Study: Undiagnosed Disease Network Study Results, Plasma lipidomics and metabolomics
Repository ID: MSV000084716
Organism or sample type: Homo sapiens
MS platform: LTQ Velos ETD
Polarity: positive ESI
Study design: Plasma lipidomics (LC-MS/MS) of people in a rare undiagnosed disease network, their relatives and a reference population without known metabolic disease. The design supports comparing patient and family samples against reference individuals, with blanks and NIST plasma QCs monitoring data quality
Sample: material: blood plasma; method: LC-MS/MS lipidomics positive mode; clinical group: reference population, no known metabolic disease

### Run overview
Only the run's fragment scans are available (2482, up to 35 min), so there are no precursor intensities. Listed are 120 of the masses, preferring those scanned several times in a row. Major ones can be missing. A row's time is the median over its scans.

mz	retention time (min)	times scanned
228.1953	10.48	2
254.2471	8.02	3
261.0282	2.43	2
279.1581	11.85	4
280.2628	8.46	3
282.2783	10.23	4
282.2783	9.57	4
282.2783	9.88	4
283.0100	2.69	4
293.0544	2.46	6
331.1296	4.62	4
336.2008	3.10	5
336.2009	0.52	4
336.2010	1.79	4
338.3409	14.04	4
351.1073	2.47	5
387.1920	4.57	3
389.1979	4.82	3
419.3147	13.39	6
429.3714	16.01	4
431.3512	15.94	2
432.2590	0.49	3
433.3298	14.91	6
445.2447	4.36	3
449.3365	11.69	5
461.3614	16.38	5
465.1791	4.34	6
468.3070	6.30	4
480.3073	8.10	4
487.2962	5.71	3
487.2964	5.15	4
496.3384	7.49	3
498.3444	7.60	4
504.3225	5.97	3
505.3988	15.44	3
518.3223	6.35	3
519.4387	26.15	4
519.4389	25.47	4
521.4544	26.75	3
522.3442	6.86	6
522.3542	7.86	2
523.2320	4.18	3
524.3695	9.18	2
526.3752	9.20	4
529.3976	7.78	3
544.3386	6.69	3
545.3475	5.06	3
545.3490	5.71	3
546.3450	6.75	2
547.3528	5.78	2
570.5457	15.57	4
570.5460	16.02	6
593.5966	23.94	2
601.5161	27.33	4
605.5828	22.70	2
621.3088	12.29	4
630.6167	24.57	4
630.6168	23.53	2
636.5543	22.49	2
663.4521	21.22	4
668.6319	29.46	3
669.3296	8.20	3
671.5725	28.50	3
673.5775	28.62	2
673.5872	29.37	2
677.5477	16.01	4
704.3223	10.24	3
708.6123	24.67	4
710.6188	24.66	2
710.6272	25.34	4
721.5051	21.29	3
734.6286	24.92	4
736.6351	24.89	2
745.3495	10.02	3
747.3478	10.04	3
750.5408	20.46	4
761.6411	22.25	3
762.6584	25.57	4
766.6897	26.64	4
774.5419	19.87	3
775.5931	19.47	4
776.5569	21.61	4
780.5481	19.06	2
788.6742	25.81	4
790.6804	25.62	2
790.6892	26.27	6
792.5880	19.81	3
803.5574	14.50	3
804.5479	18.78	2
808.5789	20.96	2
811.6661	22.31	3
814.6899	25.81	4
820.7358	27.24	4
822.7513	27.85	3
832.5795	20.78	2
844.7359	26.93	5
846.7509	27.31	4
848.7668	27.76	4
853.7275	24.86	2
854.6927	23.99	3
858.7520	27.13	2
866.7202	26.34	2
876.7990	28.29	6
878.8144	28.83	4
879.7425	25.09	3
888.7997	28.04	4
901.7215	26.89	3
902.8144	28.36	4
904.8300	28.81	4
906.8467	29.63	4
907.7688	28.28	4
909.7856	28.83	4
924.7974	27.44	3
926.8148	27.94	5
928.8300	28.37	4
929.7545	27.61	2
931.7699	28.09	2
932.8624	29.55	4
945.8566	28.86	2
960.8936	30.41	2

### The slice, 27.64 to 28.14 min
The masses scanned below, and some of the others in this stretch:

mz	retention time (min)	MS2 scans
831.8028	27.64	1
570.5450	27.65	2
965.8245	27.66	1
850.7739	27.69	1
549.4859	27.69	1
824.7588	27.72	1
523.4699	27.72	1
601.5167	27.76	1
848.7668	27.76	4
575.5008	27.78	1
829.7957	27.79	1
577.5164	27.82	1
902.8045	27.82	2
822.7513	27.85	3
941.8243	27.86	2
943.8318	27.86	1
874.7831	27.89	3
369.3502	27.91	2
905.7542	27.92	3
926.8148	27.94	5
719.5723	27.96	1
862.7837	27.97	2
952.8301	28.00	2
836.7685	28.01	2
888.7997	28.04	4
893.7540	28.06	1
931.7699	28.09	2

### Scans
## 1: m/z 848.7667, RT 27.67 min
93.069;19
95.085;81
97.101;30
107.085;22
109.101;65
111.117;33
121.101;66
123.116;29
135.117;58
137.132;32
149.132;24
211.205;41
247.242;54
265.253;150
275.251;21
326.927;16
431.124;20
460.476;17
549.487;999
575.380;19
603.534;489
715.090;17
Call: [M+NH4]+ of TG 50:2, C53H98O6 (rule-based lipid annotation).
Peak formulas, by exact mass:
- 603.534 C39H71O4+
- 549.487 C35H65O4+
- 265.253 C18H33O+
- 247.242 C18H31+
- 211.205 C14H27O+
- 135.117 C10H15+
- 121.101 C9H13+
- 109.101 C8H13+
- 95.085 C7H11+

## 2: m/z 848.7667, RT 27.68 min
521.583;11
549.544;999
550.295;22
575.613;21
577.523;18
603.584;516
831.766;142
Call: The ion is C53H102NO6+. A better scan would help confirm this.

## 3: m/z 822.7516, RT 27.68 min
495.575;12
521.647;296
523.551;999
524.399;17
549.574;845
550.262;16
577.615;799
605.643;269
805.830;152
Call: Best ion formula, uncertain: C51H100NO6+. A better scan would help confirm this.

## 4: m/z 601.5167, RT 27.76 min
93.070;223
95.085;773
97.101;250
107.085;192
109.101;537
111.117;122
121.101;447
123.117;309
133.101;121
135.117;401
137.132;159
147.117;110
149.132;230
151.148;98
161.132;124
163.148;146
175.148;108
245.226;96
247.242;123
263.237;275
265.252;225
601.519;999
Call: Best ion formula, uncertain: C39H69O4+.
Peak formulas, by exact mass:
- 601.519 C39H69O4+ (precursor)
- 265.252 C18H33O+
- 263.237 C18H31O+
- 247.242 C18H31+
- 245.226 C18H29+
- 175.148 C13H19+
- 163.148 C12H19+
- 161.132 C12H17+
- 151.148 C11H19+
- 149.132 C11H17+
- 147.117 C11H15+
- 137.132 C10H17+
- 135.117 C10H15+
- 133.101 C10H13+
- 123.117 C9H15+
- 121.101 C9H13+
- 111.117 C8H15+
- 109.101 C8H13+
- 107.085 C8H11+
- 97.101 C7H13+
- 95.085 C7H11+
- 93.070 C7H9+

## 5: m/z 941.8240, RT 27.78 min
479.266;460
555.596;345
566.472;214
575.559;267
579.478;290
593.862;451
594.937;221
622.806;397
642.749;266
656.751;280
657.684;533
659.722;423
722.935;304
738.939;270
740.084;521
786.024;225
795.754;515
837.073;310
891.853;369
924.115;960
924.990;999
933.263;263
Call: Best ion formula, uncertain: C59H109N2O6+. Another ion of the same compound would help confirm this.

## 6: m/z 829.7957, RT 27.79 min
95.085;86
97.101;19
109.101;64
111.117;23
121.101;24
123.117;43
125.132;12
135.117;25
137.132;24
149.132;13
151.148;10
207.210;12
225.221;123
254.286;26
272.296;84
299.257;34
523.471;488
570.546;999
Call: Low-mass fragments fit 109.101 C8H13+, 95.085 C7H11+.

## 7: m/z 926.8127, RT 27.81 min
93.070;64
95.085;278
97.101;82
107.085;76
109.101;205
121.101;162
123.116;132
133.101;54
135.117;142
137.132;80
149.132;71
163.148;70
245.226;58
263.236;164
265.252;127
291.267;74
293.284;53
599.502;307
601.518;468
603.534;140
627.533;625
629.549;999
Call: Level 3: TG 56:5 | C59H104O6 | [M+NH4]+. Only the total of carbons and double bonds is known.
Peak formulas, by exact mass:
- 629.549 C41H73O4+
- 627.533 C41H71O4+
- 603.534 C39H71O4+
- 601.518 C39H69O4+
- 599.502 C39H67O4+
- 293.284 C20H37O+
- 291.267 C20H35O+
- 265.252 C18H33O+
- 263.236 C18H31O+
- 245.226 C18H29+
- 163.148 C12H19+
- 149.132 C11H17+
- 137.132 C10H17+
- 135.117 C10H15+
- 133.101 C10H13+
- 123.116 C9H15+
- 121.101 C9H13+
- 109.101 C8H13+
- 107.085 C8H11+
- 97.101 C7H13+
- 95.085 C7H11+
- 93.070 C7H9+

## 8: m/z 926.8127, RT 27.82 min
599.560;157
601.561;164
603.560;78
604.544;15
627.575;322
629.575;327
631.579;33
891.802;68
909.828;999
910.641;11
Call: The ion is C59H108NO6+. A better scan would help confirm this. Much of the strong signal is not assigned to this ion.

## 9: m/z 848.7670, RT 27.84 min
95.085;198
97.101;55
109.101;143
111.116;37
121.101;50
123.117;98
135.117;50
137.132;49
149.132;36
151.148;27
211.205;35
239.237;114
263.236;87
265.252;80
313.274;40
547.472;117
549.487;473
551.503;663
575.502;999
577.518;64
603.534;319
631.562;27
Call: [M+NH4]+ of TG 50:2, C53H98O6 (rule-based lipid annotation).
Peak formulas, by exact mass:
- 603.534 C39H71O4+
- 577.518 C37H69O4+
- 575.502 C37H67O4+
- 551.503 C35H67O4+
- 549.487 C35H65O4+
- 547.472 C35H63O4+
- 265.252 C18H33O+
- 263.236 C18H31O+
- 239.237 C16H31O+
- 137.132 C10H17+
- 135.117 C10H15+
- 123.117 C9H15+
- 121.101 C9H13+
- 109.101 C8H13+
- 97.101 C7H13+
- 95.085 C7H11+

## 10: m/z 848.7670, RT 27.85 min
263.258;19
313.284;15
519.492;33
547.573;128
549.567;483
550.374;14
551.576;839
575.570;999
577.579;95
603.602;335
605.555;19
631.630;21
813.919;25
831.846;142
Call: The ion is C53H102NO6+. A better scan would help confirm this.

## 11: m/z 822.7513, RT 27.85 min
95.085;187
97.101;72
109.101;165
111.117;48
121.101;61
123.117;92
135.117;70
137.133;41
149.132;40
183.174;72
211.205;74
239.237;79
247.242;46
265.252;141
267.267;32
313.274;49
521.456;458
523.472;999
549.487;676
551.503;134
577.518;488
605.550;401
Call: Level 3: TG 48:1 | C51H96O6 | [M+NH4]+. Sum composition; the individual chains are not resolved.
Peak formulas, by exact mass:
- 605.550 C39H73O4+
- 577.518 C37H69O4+
- 551.503 C35H67O4+
- 549.487 C35H65O4+
- 523.472 C33H63O4+
- 521.456 C33H61O4+
- 313.274 C19H37O3+
- 265.252 C18H33O+
- 247.242 C18H31+
- 239.237 C16H31O+
- 211.205 C14H27O+
- 183.174 C12H23O+
- 137.133 C10H17+
- 135.117 C10H15+
- 123.117 C9H15+
- 121.101 C9H13+
- 111.117 C8H15+
- 109.101 C8H13+
- 97.101 C7H13+
- 95.085 C7H11+

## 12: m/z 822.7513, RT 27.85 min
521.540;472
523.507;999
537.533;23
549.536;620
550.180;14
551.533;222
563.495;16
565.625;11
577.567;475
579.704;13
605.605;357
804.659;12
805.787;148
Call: Best ion formula, uncertain: C51H100NO6+. A better scan would help confirm this.

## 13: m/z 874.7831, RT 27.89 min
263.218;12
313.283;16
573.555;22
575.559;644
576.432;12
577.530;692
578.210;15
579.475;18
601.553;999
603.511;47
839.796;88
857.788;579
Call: Best ion formula, uncertain: C55H104NO6+.

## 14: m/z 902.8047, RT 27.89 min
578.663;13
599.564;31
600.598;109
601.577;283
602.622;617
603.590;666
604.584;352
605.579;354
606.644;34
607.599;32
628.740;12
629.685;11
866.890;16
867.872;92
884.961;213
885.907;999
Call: The ion is C57H106NO6+. What was isolated is the M+2 isotope of that ion.

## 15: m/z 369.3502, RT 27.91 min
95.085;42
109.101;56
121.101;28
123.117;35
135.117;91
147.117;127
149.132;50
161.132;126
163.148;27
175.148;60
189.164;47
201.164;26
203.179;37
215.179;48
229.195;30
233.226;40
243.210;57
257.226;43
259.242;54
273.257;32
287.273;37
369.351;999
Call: The ion is C27H45+. Likely class: Steroids and steroid derivatives.
Peak formulas, by exact mass:
- 369.351 C27H45+ (precursor)
- 287.273 C21H35+ (C6H10 lost)
- 273.257 C20H33+ (C7H12 lost)
- 259.242 C19H31+
- 257.226 C19H29+
- 243.210 C18H27+
- 233.226 C17H29+
- 229.195 C17H25+
- 215.179 C16H23+
- 203.179 C15H23+
- 201.164 C15H21+
- 189.164 C14H21+
- 175.148 C13H19+
- 163.148 C12H19+
- 161.132 C12H17+
- 149.132 C11H17+
- 147.117 C11H15+
- 135.117 C10H15+
- 123.117 C9H15+
- 121.101 C9H13+
- 109.101 C8H13+
- 95.085 C7H11+

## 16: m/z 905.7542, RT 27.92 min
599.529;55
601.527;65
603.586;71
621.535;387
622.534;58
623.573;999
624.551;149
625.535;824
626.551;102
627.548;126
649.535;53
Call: Best ion formula, uncertain: C59H101O6+. A better scan would help confirm this.

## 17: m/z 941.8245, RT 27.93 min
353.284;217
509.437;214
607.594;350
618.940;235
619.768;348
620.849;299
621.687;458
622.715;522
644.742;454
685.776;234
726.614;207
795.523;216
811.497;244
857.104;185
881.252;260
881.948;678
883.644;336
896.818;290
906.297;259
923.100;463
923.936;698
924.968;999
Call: Best ion formula, uncertain: C59H109N2O6+. Another ion of the same compound would help confirm this.

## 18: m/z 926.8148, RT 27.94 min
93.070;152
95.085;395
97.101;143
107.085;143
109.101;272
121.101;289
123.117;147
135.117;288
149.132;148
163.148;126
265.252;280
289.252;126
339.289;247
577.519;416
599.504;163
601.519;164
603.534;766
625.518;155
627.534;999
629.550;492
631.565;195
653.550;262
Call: Lipid: TG 56:5 (C59H104O6, [M+NH4]+).
Peak formulas, by exact mass:
- 653.550 C43H73O4+
- 631.565 C41H75O4+
- 629.550 C41H73O4+
- 627.534 C41H71O4+
- 625.518 C41H69O4+
- 603.534 C39H71O4+
- 601.519 C39H69O4+
- 599.504 C39H67O4+
- 577.519 C37H69O4+
- 339.289 C21H39O3+
- 289.252 C20H33O+
- 265.252 C18H33O+
- 163.148 C12H19+
- 149.132 C11H17+
- 135.117 C10H15+
- 123.117 C9H15+
- 121.101 C9H13+
- 109.101 C8H13+
- 107.085 C8H11+
- 97.101 C7H13+
- 95.085 C7H11+
- 93.070 C7H9+

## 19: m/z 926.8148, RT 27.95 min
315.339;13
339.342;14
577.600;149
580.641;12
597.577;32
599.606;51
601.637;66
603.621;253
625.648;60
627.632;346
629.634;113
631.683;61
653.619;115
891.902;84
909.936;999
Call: Best ion formula, uncertain: C59H108NO6+. Much of the strong signal is not assigned to this ion.

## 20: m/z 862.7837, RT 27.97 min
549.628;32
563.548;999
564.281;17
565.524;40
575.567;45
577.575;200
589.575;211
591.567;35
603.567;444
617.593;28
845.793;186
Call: Best ion formula, uncertain: C54H104NO6+.

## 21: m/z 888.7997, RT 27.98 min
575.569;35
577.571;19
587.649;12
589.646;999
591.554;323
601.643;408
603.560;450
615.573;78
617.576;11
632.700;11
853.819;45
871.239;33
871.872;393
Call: Best ion formula, uncertain: C56H106NO6+.

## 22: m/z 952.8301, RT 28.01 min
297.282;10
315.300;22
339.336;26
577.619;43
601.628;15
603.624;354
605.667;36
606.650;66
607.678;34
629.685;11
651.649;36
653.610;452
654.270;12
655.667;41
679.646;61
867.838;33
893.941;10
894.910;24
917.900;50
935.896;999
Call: Best ion formula, uncertain: C61H110NO6+. A better scan would help confirm this. Much of the strong signal is not assigned to this ion.

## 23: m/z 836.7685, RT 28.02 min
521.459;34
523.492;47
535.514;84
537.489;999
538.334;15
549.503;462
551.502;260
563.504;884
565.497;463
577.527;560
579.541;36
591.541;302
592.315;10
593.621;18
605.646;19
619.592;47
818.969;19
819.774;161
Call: [M+NH4]+ of TG 49:1, C52H98O6 (rule-based lipid annotation).
Peak formulas, by exact mass:
- 563.504 C36H67O4+
- 551.502 C35H67O4+
- 537.489 C34H65O4+

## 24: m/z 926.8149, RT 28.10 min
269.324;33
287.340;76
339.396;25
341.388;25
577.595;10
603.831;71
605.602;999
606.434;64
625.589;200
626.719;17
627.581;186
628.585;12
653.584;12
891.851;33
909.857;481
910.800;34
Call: Ion C59H108NO6+, likely [M+NH4]+ of C59H104O6; structure open.
Peak formulas, by exact mass:
- 625.589 C43H77O2+
- 605.602 C44H77+

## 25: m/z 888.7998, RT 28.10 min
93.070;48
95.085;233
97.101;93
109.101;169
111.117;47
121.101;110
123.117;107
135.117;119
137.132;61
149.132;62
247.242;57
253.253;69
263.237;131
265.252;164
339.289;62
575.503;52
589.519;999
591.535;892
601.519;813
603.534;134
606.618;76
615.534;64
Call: Level 3: TG 53:3 | C56H102O6 | [M+NH4]+. Sum composition; the individual chains are not resolved.
Peak formulas, by exact mass:
- 615.534 C40H71O4+
- 606.618 C40H80NO2+
- 603.534 C39H71O4+
- 601.519 C39H69O4+
- 591.535 C38H71O4+
- 589.519 C38H69O4+
- 575.503 C37H67O4+
- 339.289 C21H39O3+
- 265.252 C18H33O+
- 263.237 C18H31O+
- 253.253 C17H33O+
- 247.242 C18H31+
- 149.132 C11H17+
- 137.132 C10H17+
- 135.117 C10H15+
- 123.117 C9H15+
- 121.101 C9H13+
- 111.117 C8H15+
- 109.101 C8H13+
- 97.101 C7H13+
- 95.085 C7H11+
- 93.070 C7H9+

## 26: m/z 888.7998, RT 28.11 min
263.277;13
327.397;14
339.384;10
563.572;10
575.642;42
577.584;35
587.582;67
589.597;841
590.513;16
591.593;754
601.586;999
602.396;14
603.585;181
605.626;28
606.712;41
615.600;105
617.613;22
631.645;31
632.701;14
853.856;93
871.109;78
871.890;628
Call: Best ion formula, uncertain: C56H106NO6+. A better scan would help confirm this.

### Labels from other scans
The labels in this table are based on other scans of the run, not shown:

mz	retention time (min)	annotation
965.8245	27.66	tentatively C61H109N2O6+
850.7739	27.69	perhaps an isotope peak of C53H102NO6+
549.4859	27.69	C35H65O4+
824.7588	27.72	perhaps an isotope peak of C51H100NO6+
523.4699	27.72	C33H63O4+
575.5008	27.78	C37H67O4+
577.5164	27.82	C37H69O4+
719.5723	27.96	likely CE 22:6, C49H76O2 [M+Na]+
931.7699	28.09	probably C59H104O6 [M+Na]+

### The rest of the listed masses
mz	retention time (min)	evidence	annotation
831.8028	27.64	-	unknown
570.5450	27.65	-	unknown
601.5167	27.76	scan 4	tentatively C39H69O4+
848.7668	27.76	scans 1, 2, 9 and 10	TG 50:2, C53H98O6 [M+NH4]+
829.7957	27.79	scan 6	unknown
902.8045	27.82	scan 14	perhaps an isotope peak of C57H106NO6+
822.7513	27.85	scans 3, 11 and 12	TG 48:1, C51H96O6 [M+NH4]+
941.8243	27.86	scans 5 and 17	tentatively C59H109N2O6+
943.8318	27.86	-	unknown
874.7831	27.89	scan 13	tentatively C55H104NO6+
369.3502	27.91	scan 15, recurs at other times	C27H45+ (perhaps background, or a peak's tail)
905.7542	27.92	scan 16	tentatively C59H101O6+
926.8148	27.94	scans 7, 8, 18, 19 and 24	TG 56:5, C59H104O6 [M+NH4]+
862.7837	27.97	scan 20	tentatively C54H104NO6+
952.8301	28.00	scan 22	tentatively C61H110NO6+ (the spectrum may be mixed)
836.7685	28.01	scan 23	TG 49:1, C52H98O6 [M+NH4]+
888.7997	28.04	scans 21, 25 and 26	TG 53:3, C56H102O6 [M+NH4]+
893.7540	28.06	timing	probably [M+Na]+ of the molecule that gives 888.7997 (TG 53:3)

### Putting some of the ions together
- At 28.04 min, 2 masses probably come from one molecule, TG 53:3 (C56H102O6): 888.7997 [M+NH4]+ and 893.7540 [M+Na]+.